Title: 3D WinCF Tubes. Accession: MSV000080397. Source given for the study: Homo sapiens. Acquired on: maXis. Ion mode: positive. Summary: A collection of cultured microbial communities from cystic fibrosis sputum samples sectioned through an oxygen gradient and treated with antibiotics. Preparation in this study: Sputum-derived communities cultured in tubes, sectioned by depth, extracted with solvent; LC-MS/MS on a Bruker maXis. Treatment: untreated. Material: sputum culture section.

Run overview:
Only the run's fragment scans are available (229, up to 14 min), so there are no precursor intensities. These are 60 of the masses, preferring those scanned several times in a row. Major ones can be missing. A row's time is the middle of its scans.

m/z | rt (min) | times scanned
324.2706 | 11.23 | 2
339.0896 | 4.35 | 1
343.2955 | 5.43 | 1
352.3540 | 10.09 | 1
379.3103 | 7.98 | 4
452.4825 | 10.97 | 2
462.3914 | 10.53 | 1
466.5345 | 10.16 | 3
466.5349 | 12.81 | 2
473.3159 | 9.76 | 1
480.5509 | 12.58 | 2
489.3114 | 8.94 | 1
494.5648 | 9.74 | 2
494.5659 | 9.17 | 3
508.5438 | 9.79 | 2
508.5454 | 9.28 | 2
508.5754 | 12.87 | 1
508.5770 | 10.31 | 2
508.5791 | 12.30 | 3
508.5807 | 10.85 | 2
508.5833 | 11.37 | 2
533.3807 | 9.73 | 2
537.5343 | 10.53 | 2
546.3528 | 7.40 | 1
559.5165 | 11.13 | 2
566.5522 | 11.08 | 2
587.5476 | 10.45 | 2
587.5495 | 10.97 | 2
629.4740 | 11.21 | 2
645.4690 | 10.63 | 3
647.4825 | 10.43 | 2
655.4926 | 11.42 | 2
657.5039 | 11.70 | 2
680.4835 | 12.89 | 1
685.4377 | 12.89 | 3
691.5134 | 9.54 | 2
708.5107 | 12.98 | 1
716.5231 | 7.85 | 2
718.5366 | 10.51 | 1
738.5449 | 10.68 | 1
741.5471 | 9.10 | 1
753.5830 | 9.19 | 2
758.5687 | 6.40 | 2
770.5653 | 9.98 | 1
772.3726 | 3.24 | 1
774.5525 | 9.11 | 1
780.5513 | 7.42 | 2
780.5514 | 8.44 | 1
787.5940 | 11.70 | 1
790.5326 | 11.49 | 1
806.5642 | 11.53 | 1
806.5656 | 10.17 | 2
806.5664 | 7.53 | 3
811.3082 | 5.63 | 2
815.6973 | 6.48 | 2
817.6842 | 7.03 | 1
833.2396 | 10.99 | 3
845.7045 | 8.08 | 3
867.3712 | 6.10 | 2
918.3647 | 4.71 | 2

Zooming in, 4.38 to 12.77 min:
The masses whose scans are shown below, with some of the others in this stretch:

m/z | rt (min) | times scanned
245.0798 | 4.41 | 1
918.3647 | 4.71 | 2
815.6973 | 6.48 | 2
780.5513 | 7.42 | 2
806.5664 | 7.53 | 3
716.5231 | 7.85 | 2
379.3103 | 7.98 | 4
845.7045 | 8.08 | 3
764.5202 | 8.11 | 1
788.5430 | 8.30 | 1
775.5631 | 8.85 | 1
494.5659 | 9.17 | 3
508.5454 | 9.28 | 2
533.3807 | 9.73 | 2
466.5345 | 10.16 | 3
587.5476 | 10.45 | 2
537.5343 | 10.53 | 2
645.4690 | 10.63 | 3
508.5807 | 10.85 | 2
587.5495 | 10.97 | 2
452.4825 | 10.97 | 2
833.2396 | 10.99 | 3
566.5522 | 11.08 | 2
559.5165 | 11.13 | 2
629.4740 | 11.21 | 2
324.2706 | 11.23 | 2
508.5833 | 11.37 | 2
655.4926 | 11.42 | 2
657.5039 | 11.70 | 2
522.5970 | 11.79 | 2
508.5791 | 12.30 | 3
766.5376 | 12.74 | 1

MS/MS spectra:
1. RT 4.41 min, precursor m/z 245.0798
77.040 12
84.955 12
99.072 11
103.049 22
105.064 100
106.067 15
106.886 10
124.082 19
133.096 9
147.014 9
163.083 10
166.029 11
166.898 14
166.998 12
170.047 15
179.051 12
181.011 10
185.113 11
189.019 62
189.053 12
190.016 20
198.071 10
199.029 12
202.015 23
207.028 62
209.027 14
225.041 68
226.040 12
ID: Neutral losses: C2H5NO2 to 170.047. Small ions: 133.096 C5H13N2O2+, 103.049 C3H7N2O2+.

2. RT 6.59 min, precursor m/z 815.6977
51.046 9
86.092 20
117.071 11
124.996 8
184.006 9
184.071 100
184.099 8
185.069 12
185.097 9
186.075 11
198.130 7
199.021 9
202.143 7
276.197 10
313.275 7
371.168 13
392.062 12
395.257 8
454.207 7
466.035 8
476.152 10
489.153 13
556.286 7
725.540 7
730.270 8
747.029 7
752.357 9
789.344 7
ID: Fragments are those of a sphingomyelin. Mass fits SM 42:1;O2, C47H95N2O6P, as [M+H]+.
Fragment ions:
  276.197 C17H26NO2+
  202.143 C10H20NO3+

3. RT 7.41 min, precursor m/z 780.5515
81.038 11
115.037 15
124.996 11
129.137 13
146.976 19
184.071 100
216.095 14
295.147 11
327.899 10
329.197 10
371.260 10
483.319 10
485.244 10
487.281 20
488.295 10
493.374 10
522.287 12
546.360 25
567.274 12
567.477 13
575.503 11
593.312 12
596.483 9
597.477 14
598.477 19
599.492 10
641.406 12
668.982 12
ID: phosphatidylcholine; PC 36:5; C44H78NO8P; [M+H]+.
Fragment ions:
  575.503 C37H67O4+
  487.281 C25H44O7P+
  483.319 C27H48O5P+
  295.147 C23H19+

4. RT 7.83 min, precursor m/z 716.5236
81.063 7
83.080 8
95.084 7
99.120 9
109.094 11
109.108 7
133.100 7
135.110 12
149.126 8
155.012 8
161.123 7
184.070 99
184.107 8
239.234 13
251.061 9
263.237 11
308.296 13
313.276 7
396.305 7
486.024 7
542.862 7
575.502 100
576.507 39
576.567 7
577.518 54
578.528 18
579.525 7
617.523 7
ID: The ion is C39H75NO8P+. Confidence 1.00. Likely class: Glycerophospholipids.
Fragment ions:
  617.523 C36H74O5P+
  577.518 C37H69O4+
  576.567 C38H74NO2+
  575.502 C37H67O4+
  308.296 C20H38NO+
  263.237 C18H31O+
  239.234 C16H31O+
  133.100 C10H13+
  95.084 C7H11+

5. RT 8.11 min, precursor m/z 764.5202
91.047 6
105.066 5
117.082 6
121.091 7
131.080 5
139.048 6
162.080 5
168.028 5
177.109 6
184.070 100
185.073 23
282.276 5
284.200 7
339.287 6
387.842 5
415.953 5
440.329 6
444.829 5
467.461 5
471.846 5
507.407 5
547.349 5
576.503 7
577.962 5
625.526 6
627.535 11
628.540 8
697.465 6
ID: Tentative composition C43H75NO8P+.

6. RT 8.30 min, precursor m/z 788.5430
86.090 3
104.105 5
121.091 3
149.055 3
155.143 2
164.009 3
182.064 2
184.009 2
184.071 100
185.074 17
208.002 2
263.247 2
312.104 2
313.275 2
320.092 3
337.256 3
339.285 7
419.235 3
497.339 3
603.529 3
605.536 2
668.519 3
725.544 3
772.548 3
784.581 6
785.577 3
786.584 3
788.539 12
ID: Tentative composition C40H80NNaO10P+. This ion alone may not settle the call. Confidence 0.54.
Fragment ions:
  788.539 precursor
  339.285 C19H40NaO3+

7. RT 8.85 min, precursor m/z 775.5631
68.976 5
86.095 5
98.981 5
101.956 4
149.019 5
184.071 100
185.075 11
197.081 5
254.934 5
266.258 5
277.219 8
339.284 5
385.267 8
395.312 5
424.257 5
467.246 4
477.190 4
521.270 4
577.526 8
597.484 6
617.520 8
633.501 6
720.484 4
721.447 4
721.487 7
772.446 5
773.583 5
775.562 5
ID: Tentative composition C41H80N2O9P+.

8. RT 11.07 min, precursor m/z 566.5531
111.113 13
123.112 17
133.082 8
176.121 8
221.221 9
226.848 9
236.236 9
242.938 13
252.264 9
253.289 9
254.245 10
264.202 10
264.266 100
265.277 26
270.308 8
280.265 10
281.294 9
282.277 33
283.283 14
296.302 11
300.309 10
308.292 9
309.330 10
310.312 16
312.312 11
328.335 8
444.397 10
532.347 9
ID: Fragments are those of a ceramide. Mass fits Cer 18:1;O2/18:0, C36H71NO3, as [M+H]+. Double-bond positions are not determined.
Fragment ions:
  310.312 C20H40NO+
  308.292 C20H38NO+
  282.277 C18H36NO+
  264.266 C18H34N+
  254.245 C16H32NO+
  253.289 C18H37+
  236.236 C16H30N+

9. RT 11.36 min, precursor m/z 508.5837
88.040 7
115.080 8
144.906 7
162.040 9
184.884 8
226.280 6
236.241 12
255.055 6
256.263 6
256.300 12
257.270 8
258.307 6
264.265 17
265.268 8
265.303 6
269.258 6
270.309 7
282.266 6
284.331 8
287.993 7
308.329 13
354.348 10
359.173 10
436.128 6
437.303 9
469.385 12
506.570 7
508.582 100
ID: Tentative composition C35H74N+. This scan alone may not settle the call.

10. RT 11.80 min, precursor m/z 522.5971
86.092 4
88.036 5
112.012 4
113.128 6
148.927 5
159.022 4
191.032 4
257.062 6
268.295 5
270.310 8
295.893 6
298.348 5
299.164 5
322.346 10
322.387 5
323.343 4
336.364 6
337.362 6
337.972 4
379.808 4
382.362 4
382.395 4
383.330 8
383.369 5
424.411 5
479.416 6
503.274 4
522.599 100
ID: Tentative composition C36H76N+.

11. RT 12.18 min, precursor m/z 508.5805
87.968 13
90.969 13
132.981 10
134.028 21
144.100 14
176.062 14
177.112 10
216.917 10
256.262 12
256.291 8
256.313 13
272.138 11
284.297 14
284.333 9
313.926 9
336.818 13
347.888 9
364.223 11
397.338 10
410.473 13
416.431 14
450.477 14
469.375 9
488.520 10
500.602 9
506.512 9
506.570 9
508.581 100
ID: Tentative composition C35H74N+. This scan alone may not settle the call. Some main peaks are unassigned, so the spectrum may be mixed.

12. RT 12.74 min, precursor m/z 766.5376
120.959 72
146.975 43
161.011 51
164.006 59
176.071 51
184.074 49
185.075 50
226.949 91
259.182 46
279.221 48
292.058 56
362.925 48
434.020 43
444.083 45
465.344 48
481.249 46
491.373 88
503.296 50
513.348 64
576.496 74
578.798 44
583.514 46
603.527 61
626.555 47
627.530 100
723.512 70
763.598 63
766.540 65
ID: Tentative composition C43H77NO8P+. Confidence 0.55.
Fragment ions:
  766.540 precursor
  627.530 C41H71O4+
  576.496 C36H66NO4+
  491.373 C30H51O5+
  176.071 C10H10NO2+

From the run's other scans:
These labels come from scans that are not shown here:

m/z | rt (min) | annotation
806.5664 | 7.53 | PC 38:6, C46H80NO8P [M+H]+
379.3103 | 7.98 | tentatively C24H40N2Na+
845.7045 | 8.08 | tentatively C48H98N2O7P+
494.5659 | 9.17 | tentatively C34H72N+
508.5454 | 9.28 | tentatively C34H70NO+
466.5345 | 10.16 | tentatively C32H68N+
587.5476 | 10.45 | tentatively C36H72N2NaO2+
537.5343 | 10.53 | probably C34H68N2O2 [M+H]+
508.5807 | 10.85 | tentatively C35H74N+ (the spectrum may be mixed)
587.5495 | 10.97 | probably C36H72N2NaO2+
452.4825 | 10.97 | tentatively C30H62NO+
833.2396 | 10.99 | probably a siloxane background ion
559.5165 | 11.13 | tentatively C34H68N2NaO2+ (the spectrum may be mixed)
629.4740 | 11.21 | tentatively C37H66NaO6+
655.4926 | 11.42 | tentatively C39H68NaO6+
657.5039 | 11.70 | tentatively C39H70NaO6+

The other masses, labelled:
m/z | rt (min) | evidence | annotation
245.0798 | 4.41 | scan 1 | unknown
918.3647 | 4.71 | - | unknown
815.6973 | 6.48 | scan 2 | SM 42:1;O2, C47H95N2O6P [M+H]+
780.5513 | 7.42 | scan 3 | PC 36:5, C44H78NO8P [M+H]+
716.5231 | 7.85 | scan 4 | C39H75NO8P+
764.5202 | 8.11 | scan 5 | tentatively C43H75NO8P+
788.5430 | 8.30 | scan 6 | tentatively C40H80NNaO10P+
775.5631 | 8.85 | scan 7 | tentatively C41H80N2O9P+
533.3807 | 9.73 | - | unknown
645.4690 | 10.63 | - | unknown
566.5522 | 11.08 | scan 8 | Cer 18:1;O2/18:0, C36H71NO3 [M+H]+
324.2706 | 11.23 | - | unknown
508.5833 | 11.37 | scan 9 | tentatively C35H74N+
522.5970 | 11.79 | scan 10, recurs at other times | tentatively C36H76N+ (perhaps background, or a peak's tail)
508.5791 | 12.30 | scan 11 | tentatively C35H74N+ (the spectrum may be mixed)
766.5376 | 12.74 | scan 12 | tentatively C43H77NO8P+